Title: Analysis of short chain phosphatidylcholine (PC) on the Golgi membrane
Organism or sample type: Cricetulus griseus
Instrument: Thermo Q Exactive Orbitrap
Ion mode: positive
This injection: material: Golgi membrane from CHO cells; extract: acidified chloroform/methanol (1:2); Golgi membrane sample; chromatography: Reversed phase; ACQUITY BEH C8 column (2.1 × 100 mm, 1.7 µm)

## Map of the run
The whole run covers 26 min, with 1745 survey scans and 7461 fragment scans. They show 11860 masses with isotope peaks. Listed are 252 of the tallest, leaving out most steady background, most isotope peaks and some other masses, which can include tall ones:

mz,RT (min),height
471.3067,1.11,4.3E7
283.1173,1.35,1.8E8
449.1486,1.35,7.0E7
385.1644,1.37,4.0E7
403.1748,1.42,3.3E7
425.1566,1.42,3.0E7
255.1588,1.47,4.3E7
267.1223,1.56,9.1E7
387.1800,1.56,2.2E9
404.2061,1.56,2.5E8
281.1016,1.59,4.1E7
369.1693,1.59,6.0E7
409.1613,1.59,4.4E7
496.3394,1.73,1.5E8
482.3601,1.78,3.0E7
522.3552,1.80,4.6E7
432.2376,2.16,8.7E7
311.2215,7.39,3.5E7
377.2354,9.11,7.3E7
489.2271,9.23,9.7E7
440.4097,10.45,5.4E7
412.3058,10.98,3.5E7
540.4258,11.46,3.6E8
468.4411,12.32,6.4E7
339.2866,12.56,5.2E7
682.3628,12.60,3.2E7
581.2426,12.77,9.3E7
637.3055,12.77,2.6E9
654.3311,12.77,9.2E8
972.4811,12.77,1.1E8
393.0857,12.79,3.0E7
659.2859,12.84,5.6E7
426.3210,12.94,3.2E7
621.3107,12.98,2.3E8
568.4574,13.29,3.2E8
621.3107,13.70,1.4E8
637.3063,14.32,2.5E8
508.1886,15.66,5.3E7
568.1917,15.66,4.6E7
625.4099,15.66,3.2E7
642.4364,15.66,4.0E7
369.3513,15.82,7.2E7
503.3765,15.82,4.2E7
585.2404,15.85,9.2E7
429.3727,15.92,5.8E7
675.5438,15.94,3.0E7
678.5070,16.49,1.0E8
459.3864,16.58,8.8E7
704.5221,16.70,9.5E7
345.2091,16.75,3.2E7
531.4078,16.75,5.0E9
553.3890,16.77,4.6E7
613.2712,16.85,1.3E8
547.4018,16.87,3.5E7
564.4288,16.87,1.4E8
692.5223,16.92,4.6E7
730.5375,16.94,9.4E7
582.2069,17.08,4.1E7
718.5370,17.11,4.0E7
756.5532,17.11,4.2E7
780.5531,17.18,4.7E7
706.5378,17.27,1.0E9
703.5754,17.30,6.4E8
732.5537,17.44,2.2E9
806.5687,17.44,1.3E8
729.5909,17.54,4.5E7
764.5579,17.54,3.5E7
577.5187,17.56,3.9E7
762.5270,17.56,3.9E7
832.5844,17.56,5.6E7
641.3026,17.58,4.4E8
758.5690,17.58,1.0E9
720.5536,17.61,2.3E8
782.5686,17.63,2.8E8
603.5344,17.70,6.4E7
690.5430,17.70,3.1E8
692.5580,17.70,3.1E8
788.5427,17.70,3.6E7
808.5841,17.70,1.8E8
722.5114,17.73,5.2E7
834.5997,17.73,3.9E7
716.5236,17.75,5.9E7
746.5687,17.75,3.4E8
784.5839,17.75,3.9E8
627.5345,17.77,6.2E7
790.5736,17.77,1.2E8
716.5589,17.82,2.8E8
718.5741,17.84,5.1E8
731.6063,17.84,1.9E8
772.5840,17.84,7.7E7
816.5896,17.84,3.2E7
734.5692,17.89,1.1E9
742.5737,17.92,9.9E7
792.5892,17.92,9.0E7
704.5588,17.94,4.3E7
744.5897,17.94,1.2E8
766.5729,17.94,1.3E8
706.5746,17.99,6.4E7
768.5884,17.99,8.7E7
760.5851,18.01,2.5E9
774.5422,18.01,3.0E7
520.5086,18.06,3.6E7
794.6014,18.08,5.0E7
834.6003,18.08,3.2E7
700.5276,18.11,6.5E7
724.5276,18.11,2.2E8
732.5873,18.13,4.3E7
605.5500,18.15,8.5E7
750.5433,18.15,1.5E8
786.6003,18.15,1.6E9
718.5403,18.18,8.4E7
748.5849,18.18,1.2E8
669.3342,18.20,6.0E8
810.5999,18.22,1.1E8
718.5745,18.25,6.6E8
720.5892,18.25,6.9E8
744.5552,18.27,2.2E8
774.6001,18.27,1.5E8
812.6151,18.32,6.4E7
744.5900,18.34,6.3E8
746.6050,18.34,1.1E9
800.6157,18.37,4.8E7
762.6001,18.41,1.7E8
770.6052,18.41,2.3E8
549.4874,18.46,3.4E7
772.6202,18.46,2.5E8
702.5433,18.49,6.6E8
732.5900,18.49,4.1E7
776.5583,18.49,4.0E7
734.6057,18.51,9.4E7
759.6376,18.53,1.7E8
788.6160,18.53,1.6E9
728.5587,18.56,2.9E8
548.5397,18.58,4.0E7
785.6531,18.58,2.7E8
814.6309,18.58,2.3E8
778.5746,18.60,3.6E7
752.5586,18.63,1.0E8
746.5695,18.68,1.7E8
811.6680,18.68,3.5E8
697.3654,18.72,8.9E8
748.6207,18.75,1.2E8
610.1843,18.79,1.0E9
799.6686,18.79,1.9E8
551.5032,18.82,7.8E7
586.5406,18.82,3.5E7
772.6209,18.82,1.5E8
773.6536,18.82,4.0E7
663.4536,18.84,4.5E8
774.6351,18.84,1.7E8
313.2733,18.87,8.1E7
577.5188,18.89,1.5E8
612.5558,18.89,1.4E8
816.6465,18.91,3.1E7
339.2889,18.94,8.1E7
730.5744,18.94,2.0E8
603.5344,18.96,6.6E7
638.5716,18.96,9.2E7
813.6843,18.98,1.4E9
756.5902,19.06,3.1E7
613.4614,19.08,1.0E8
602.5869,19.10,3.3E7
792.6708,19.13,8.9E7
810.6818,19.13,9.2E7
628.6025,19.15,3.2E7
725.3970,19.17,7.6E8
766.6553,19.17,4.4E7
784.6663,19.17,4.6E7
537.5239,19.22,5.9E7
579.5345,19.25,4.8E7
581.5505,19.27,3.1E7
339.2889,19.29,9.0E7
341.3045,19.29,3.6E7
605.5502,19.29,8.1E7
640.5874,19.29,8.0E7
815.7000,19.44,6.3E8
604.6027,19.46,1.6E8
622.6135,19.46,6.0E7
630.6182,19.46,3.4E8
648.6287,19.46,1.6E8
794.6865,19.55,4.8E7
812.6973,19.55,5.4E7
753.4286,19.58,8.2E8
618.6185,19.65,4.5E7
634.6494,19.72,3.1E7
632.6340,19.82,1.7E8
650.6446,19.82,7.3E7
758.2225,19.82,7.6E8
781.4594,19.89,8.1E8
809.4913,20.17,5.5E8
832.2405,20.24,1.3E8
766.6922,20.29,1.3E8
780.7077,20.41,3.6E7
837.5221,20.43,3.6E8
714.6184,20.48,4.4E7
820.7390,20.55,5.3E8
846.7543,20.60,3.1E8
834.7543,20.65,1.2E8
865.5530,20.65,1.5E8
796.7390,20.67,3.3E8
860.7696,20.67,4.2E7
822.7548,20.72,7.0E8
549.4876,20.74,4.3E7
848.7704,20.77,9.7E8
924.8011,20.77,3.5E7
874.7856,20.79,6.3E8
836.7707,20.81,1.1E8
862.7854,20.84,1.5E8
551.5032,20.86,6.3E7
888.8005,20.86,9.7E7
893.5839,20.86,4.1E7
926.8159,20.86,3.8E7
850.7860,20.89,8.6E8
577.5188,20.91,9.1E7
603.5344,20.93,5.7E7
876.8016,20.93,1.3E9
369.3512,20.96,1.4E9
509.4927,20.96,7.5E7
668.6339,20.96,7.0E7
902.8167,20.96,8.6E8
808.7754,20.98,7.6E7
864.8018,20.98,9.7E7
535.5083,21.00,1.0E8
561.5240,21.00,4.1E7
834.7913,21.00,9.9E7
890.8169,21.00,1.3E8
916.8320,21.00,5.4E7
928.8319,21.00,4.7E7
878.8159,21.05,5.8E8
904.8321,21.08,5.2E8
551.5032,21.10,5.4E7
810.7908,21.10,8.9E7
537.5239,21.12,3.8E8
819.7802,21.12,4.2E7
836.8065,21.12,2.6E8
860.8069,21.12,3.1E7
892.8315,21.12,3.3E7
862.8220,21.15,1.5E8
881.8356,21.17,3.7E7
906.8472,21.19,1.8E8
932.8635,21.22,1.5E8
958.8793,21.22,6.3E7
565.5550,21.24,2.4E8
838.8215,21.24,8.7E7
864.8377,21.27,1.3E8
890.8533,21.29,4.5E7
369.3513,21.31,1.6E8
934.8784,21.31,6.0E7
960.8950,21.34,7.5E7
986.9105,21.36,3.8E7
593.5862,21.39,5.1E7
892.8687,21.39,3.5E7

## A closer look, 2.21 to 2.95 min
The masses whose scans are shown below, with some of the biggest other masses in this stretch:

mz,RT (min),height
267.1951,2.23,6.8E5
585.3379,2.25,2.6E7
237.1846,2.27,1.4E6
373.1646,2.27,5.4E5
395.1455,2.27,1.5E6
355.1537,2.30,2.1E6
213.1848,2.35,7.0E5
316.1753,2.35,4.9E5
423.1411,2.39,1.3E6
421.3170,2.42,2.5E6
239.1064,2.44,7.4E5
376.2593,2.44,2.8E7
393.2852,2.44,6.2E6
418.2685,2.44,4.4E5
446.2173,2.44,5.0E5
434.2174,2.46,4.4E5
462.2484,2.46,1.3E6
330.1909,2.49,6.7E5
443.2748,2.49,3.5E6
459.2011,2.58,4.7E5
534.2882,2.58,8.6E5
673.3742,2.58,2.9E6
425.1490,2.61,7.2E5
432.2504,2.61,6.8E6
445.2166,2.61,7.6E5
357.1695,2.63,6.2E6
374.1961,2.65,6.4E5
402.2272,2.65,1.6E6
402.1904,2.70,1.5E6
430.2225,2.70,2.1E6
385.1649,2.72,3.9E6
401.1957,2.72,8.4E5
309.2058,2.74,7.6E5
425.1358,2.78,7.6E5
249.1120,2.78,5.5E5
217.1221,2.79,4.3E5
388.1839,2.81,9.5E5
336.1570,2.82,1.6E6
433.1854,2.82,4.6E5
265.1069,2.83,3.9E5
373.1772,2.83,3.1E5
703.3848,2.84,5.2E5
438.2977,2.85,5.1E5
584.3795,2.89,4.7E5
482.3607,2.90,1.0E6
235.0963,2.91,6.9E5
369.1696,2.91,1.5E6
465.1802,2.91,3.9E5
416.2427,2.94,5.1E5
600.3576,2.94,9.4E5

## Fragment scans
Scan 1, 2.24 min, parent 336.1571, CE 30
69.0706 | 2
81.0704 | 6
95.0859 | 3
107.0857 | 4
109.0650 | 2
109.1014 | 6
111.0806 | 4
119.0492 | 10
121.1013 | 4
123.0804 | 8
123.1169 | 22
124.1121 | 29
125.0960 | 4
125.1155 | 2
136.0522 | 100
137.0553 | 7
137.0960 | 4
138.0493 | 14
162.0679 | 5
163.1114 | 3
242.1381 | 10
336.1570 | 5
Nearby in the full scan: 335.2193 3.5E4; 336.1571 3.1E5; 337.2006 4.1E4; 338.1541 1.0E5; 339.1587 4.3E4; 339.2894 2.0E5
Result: Tentative composition C15H27ClNO5+.
Possible structures for C15H26ClNO5 [M+H]+ (probability): CC1(C)CC(OC(=O)CCC(=O)O)CC(C)(C)N1OCCCl (in silico), p=15%; not listed, p=85%
Annotated peaks: 336.1570 precursor; 162.0679 C7H13ClNO+ loss of C8H14O4; 136.0522 C5H11ClNO+; 124.1121 C8H14N+; 123.0804 C8H11O+; 121.1013 C9H13+; 119.0492 C8H7O+; 109.1014 C8H13+; 81.0704 C6H9+

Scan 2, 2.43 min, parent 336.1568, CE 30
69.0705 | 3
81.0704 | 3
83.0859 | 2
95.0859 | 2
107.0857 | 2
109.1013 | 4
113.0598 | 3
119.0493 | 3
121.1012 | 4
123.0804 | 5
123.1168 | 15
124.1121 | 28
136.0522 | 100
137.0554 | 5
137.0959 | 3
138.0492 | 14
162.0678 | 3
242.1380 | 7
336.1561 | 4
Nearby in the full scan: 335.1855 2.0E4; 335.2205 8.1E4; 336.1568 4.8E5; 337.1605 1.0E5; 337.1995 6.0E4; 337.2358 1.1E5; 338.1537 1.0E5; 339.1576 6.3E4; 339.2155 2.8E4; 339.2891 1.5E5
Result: Tentative composition C15H27ClNO5+.
Possible structures for C15H26ClNO5 [M+H]+ (probability): CC1(C)CC(OC(=O)CCC(=O)O)CC(C)(C)N1OCCCl (in silico), p=15%; not listed, p=85%
Annotated peaks: 336.1561 precursor; 136.0522 C5H11ClNO+; 124.1121 C8H14N+; 123.0804 C8H11O+; 109.1013 C8H13+

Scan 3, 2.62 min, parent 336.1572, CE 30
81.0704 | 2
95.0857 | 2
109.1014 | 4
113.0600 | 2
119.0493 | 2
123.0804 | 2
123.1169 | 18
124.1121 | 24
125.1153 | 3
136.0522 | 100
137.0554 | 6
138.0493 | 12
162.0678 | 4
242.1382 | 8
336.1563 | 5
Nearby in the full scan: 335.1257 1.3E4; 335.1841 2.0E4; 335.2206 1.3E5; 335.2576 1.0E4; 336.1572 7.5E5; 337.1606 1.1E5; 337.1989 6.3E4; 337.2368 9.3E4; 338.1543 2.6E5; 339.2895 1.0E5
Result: Tentative composition C15H27ClNO5+.
Possible structures for C15H26ClNO5 [M+H]+ (probability): CC1(C)CC(OC(=O)CCC(=O)O)CC(C)(C)N1OCCCl (in silico), p=15%; not listed, p=85%
Annotated peaks: 336.1563 precursor; 242.1382 C12H20NO4+ loss of C3H7ClO; 136.0522 C5H11ClNO+; 124.1121 C8H14N+

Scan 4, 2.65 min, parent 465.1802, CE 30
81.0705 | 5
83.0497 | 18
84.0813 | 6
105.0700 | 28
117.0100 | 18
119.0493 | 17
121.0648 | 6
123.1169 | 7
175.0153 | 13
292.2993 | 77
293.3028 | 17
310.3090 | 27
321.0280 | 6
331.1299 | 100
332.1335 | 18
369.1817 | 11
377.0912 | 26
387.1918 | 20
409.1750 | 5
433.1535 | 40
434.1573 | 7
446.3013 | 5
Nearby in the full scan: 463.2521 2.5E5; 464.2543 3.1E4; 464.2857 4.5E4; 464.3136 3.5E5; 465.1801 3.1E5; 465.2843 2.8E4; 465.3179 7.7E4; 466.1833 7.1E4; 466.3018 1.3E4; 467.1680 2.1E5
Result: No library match. No confident formula. Fragments with one fitting formula: 121.0648 C8H9O+, 105.0700 C8H9+, 84.0813 C5H10N+, 83.0497 C5H7O+.

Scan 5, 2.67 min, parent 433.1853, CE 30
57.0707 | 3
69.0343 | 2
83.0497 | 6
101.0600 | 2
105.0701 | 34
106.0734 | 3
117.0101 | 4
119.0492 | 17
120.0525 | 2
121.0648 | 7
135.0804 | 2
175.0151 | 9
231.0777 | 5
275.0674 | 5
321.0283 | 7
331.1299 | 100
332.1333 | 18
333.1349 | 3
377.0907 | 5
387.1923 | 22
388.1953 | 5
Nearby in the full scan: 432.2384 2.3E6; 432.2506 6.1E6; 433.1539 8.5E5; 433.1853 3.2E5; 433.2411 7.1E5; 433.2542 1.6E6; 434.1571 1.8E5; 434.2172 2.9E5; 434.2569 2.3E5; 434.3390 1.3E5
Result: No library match. No confident formula. Fragments with one fitting formula: 121.0648 C8H9O+, 105.0701 C8H9+, 83.0497 C5H7O+. The spectrum may be mixed.

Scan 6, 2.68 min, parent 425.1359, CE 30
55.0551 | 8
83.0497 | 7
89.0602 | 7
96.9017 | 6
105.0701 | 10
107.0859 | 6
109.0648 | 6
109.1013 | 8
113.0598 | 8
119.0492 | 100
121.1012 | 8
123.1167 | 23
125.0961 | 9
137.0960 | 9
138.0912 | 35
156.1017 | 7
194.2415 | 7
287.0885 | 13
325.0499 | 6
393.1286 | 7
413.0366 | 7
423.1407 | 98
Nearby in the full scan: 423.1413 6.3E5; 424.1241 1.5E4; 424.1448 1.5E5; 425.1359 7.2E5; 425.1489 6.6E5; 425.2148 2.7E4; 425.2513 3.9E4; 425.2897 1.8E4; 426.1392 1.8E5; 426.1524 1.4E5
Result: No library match. No confident formula. Fragments with one fitting formula: 138.0912 C8H12NO+, 137.0960 C9H13O+, 125.0961 C8H13O+, 121.1012 C9H13+, 113.0598 C6H9O2+, 109.1013 C8H13+, 109.0648 C7H9O+, 107.0859 C8H11+, 105.0701 C8H9+, 89.0602 C4H9O2+, 83.0497 C5H7O+. The spectrum may be mixed.

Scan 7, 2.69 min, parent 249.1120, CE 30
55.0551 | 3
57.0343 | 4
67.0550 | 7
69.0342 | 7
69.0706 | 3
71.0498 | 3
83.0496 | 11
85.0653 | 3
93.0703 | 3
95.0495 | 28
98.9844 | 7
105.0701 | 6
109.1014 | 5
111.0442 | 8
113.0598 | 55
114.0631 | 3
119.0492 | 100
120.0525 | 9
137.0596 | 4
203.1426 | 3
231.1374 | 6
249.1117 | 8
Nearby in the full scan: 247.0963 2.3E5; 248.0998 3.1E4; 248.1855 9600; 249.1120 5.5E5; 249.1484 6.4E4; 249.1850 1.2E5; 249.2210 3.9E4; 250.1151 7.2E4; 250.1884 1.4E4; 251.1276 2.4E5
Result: The ion is C14H17O4+.
Possible structures for C14H16O4 [M+H]+ (probability): Cc1ccc(C2OCC3OC=CC(O)C3O2)cc1, p=10%; not listed, p=90%
Annotated peaks: 249.1117 precursor; 119.0492 C8H7O+ loss of C6H10O3; 113.0598 C6H9O2+ loss of C8H8O2; 111.0442 C6H7O2+ loss of C8H10O2; 109.1014 C8H13+ loss of C6H4O4; 105.0701 C8H9+ loss of C6H8O4; 95.0495 C6H7O+ loss of C8H10O3; 83.0496 C5H7O+ loss of C9H10O3; 69.0342 C4H5O+ loss of C10H12O3; 67.0550 C5H7+ loss of C9H10O4

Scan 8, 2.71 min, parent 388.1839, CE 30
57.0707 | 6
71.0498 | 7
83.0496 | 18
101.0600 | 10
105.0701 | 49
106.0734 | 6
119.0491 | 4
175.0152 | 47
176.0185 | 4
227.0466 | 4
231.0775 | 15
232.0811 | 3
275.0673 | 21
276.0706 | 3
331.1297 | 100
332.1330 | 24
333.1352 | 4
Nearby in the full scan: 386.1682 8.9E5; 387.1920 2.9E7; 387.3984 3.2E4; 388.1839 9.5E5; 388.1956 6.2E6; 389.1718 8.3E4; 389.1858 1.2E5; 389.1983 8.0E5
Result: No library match. No confident formula. Fragments with one fitting formula: 105.0701 C8H9+, 101.0600 C5H9O2+, 83.0496 C5H7O+, 71.0498 C4H7O+. The spectrum may be mixed.

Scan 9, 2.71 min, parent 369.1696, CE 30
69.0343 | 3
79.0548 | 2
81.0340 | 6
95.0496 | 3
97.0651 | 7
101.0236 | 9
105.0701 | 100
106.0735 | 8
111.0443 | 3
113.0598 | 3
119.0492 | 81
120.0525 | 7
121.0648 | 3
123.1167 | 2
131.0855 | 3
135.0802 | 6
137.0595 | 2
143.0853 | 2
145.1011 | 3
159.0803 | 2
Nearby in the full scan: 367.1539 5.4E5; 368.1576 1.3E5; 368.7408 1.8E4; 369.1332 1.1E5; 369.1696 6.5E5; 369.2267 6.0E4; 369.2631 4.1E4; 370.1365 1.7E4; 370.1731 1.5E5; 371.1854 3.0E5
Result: The ion is C22H25O5+.
Annotated peaks: 135.0802 C9H11O+; 119.0492 C8H7O+; 105.0701 C8H9+; 101.0236 C4H5O3+; 97.0651 C6H9O+; 81.0340 C5H5O+

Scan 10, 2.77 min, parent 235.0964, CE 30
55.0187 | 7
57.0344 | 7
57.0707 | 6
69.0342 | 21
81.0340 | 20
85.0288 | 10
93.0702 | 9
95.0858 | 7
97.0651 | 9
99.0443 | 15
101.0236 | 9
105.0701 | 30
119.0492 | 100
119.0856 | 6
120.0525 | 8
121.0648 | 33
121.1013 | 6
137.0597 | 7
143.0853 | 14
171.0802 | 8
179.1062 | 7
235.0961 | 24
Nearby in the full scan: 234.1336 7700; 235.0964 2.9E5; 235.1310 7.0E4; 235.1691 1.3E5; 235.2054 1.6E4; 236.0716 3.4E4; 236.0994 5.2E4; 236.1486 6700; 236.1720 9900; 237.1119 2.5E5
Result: The ion is C13H15O4+.
Annotated peaks: 235.0961 precursor; 179.1062 C11H15O2+ loss of C2O2; 171.0802 C12H11O+ loss of CH2O2 + H2O; 143.0853 C11H11+ loss of C2H4O4; 137.0597 C8H9O2+ loss of C5H6O2; 121.1013 C9H13+ loss of C4H2O4; 121.0648 C8H9O+ loss of C5H6O3; 119.0856 C9H11+ loss of C4H4O4; 119.0492 C8H7O+ loss of C5H8O3; 105.0701 C8H9+ loss of C5H6O4; 101.0236 C4H5O3+ loss of C9H10O; 99.0443 C5H7O2+ loss of C8H8O2; 97.0651 C6H9O+ loss of C7H6O3; 95.0858 C7H11+ loss of C6H4O4; 93.0702 C7H9+ loss of C6H6O4; 85.0288 C4H5O2+ loss of C9H10O2; 81.0340 C5H5O+ loss of C8H10O3; 69.0342 C4H5O+ loss of C9H10O3; 57.0707 C4H9+ loss of C9H6O4; 57.0344 C3H5O+ loss of C10H10O3; 55.0187 C3H3O+ loss of C10H12O3

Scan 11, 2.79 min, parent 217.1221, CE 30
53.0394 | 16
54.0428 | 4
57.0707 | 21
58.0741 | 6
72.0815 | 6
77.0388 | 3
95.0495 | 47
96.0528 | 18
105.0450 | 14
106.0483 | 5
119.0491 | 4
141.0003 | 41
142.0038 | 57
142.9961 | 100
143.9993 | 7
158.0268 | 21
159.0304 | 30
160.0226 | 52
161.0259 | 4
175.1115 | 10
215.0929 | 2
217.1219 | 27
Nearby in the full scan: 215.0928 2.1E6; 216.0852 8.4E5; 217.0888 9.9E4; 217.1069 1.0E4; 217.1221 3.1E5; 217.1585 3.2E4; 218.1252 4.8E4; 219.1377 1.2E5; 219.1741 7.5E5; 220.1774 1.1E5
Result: The ion is C14H17O2+. Possibly formed in the source. Some main peaks are unassigned, so the spectrum may be mixed.

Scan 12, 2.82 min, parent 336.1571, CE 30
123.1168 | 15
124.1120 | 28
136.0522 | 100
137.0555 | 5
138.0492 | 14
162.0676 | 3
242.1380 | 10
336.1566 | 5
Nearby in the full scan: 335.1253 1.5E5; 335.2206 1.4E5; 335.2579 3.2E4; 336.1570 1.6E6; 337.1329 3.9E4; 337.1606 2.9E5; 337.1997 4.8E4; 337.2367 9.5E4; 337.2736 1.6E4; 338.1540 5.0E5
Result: Tentative composition C15H27ClNO5+.
Possible structures for C15H26ClNO5 [M+H]+ (probability): CC1(C)CC(OC(=O)CCC(=O)O)CC(C)(C)N1OCCCl (in silico), p=15%; not listed, p=85%
Annotated peaks: 336.1566 precursor; 136.0522 C5H11ClNO+; 124.1120 C8H14N+

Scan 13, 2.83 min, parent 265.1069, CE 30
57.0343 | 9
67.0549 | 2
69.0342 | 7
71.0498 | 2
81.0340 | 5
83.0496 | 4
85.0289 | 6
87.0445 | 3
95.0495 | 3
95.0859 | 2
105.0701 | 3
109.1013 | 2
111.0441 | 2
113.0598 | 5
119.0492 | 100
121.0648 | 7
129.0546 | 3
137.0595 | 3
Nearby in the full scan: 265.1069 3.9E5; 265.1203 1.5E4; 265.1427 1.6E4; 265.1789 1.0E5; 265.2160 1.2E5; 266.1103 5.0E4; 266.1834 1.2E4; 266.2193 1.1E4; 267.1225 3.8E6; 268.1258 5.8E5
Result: The ion is C14H17O5+.
Annotated peaks: 121.0648 C8H9O+ loss of C6H8O4; 119.0492 C8H7O+ loss of C6H10O4; 113.0598 C6H9O2+ loss of C8H8O3; 85.0289 C4H5O2+ loss of C10H12O3; 81.0340 C5H5O+ loss of C9H12O4; 69.0342 C4H5O+ loss of C10H12O4; 57.0343 C3H5O+

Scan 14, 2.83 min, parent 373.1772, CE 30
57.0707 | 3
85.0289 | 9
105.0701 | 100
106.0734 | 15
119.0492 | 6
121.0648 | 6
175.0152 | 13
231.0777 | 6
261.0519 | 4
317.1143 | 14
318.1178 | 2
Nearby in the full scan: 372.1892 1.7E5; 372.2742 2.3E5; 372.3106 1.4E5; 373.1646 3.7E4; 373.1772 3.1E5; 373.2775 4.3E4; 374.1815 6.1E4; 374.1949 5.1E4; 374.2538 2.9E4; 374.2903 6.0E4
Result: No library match. Formula candidates: C23H26NaO3+ 0.15. Neutral losses: C4H8 to 317.1143. Fragments with one fitting formula: 121.0648 C8H9O+, 105.0701 C8H9+, 85.0289 C4H5O2+.

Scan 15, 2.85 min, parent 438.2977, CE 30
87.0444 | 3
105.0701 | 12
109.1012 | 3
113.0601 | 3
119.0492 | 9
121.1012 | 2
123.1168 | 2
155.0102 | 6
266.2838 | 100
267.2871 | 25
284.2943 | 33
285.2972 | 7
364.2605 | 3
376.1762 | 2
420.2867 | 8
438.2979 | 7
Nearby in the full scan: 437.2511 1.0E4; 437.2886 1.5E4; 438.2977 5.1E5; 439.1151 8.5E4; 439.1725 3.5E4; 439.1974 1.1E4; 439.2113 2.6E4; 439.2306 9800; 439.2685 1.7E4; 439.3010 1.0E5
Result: Ion C21H45NO6P+, likely [M+H]+ of C21H44NO6P; structure open.
Annotated peaks: 438.2979 precursor; 420.2867 C21H43NO5P+ loss of H2O; 284.2943 C18H38NO+ loss of C3H7O5P; 266.2838 C18H36N+ loss of C3H9O6P; 155.0102 C3H8O5P+; 119.0492 C8H7O+; 105.0701 C8H9+

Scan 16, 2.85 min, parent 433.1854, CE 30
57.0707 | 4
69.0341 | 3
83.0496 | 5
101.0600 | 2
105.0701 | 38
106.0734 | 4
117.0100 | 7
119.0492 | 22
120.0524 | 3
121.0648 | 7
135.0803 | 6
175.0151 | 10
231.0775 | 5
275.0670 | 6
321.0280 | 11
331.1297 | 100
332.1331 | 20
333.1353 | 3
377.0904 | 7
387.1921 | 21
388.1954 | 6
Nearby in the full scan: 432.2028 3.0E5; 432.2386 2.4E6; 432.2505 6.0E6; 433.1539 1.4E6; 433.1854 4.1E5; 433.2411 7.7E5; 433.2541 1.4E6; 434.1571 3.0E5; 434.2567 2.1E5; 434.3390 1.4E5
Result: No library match. No confident formula. Fragments with one fitting formula: 121.0648 C8H9O+, 105.0701 C8H9+, 83.0496 C5H7O+. The spectrum may be mixed.

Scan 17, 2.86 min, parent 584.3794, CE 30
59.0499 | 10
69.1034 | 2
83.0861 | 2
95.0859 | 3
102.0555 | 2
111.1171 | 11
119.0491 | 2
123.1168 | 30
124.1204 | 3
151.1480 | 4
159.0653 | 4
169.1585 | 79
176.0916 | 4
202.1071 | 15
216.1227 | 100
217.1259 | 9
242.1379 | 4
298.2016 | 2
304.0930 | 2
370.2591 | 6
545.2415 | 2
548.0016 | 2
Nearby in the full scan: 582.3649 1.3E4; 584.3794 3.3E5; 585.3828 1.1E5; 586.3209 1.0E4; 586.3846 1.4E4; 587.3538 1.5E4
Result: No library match. Formula candidates: C31H54NO9+ 0.80. Under C31H54NO9+: fragment formulas: 370.2591 C20H36NO5+, 216.1227 C10H18NO4+, 202.1071 C9H16NO4+, 169.1585 C11H21O+, 159.0653 C7H11O4+, 151.1480 C11H19+, 111.1171 C8H15+, 59.0499 C3H7O+.

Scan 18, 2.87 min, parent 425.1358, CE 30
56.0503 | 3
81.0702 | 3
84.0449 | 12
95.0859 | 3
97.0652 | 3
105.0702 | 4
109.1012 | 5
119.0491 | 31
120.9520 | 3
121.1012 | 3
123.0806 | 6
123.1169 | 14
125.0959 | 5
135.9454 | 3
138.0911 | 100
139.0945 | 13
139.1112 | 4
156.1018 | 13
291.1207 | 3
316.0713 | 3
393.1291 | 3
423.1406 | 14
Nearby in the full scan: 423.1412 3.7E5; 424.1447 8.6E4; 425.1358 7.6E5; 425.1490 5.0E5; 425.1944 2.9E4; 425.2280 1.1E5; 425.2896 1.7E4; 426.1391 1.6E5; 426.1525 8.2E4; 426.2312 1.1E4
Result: The ion is C22H26KO6+. Another ion of the same compound would help confirm this. Some main peaks are unassigned, so the spectrum may be mixed.

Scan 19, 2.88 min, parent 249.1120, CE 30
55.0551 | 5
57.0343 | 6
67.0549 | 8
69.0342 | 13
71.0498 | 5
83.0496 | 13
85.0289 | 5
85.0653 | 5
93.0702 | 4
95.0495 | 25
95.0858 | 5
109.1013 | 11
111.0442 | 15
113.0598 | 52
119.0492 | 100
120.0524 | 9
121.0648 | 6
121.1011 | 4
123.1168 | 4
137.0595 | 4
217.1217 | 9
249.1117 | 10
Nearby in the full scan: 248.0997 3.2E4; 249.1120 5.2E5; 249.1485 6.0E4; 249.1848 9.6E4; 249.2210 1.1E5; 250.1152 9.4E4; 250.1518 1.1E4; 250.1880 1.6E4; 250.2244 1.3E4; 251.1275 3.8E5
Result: The ion is C14H17O4+.
Possible structures for C14H16O4 [M+H]+ (probability): Cc1ccc(C2OCC3OC=CC(O)C3O2)cc1, p=10%; not listed, p=90%
Annotated peaks: 249.1117 precursor; 137.0595 C8H9O2+ loss of C6H8O2; 121.0648 C8H9O+ loss of C6H8O3; 119.0492 C8H7O+ loss of C6H10O3; 113.0598 C6H9O2+ loss of C8H8O2; 111.0442 C6H7O2+ loss of C8H10O2; 109.1013 C8H13+ loss of C6H4O4; 95.0858 C7H11+ loss of C7H6O4; 95.0495 C6H7O+ loss of C8H10O3; 85.0653 C5H9O+ loss of C9H8O3; 85.0289 C4H5O2+ loss of C10H12O2; 83.0496 C5H7O+ loss of C9H10O3; 71.0498 C4H7O+ loss of C10H10O3; 69.0342 C4H5O+ loss of C10H12O3; 67.0549 C5H7+ loss of C9H10O4; 57.0343 C3H5O+ loss of C11H12O3; 55.0551 C4H7+ loss of C10H10O4

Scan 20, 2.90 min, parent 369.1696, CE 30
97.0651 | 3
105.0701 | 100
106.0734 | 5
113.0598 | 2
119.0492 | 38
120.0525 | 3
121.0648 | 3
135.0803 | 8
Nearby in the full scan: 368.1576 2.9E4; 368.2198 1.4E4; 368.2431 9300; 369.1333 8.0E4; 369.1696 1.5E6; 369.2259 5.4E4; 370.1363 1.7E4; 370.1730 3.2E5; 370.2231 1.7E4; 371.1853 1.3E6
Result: Tentative composition C22H25O5+.
Annotated peaks: 135.0803 C9H11O+; 119.0492 C8H7O+; 105.0701 C8H9+

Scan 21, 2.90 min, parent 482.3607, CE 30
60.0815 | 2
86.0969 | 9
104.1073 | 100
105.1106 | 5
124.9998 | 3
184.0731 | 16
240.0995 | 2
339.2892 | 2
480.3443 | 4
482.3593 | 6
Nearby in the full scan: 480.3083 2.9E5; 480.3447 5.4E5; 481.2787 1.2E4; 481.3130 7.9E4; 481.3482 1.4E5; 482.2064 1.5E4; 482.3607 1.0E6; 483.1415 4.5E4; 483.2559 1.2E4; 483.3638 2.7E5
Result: C24H52NO6P, seen as [M+H]+: LPC O-16:0. The spectrum gives chain length, not branching or attachment site.
Annotated peaks: 482.3593 precursor; 184.0731 C5H15NO4P+; 124.9998 C2H6O4P+; 104.1073 C5H14NO+; 86.0969 C5H12N+; 60.0815 C3H10N+

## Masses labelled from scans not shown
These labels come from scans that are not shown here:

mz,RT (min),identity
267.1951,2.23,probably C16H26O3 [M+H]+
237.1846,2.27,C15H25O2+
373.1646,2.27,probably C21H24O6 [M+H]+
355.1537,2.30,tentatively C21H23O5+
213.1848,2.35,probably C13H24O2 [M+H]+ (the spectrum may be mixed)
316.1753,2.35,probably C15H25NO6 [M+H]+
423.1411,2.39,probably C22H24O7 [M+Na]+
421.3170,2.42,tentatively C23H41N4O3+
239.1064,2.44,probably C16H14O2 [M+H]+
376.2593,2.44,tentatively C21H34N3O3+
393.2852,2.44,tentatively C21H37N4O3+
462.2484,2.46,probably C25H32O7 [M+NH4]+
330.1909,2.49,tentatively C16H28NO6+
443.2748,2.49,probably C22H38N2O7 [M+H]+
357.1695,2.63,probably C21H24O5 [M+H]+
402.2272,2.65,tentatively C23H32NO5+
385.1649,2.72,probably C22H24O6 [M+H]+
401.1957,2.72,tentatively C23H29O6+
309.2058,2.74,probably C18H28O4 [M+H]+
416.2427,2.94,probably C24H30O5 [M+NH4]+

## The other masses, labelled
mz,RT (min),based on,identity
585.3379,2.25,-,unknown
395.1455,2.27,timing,probably [M+Na]+ of the molecule that gives 373.1646 (C21H24O6)
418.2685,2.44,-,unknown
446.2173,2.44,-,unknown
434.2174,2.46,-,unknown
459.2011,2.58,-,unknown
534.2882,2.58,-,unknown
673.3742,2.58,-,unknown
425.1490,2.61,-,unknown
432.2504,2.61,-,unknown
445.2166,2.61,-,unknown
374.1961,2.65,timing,probably [M+NH4]+ of the molecule that gives 357.1695 (C21H24O5)
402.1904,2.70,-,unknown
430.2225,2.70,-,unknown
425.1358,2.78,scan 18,probably C22H26KO6+ (the spectrum may be mixed)
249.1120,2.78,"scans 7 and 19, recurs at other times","C14H17O4+ (perhaps background, or a peak's tail)"
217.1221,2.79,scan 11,probably C14H17O2+ (the spectrum may be mixed)
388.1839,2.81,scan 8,unknown
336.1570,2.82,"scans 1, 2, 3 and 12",tentatively C15H27ClNO5+
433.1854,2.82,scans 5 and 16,unknown
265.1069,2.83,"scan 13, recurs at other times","C14H17O5+ (perhaps background, or a peak's tail)"
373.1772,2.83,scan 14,unknown
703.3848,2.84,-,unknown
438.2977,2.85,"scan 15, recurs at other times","probably C21H44NO6P [M+H]+ (perhaps background, or a peak's tail)"
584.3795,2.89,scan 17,unknown
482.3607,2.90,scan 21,"putatively LPC O-16:0, C24H52NO6P [M+H]+"
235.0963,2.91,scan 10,C13H15O4+
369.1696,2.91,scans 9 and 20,C22H25O5+
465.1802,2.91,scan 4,unknown
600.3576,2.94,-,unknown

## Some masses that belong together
- At 2.27 min, 2 masses probably come from one molecule, C21H24O6: 373.1646 [M+H]+ and 395.1455 [M+Na]+.
- At 2.63 min, 2 masses probably come from one molecule, C21H24O5: 357.1695 [M+H]+ and 374.1961 [M+NH4]+.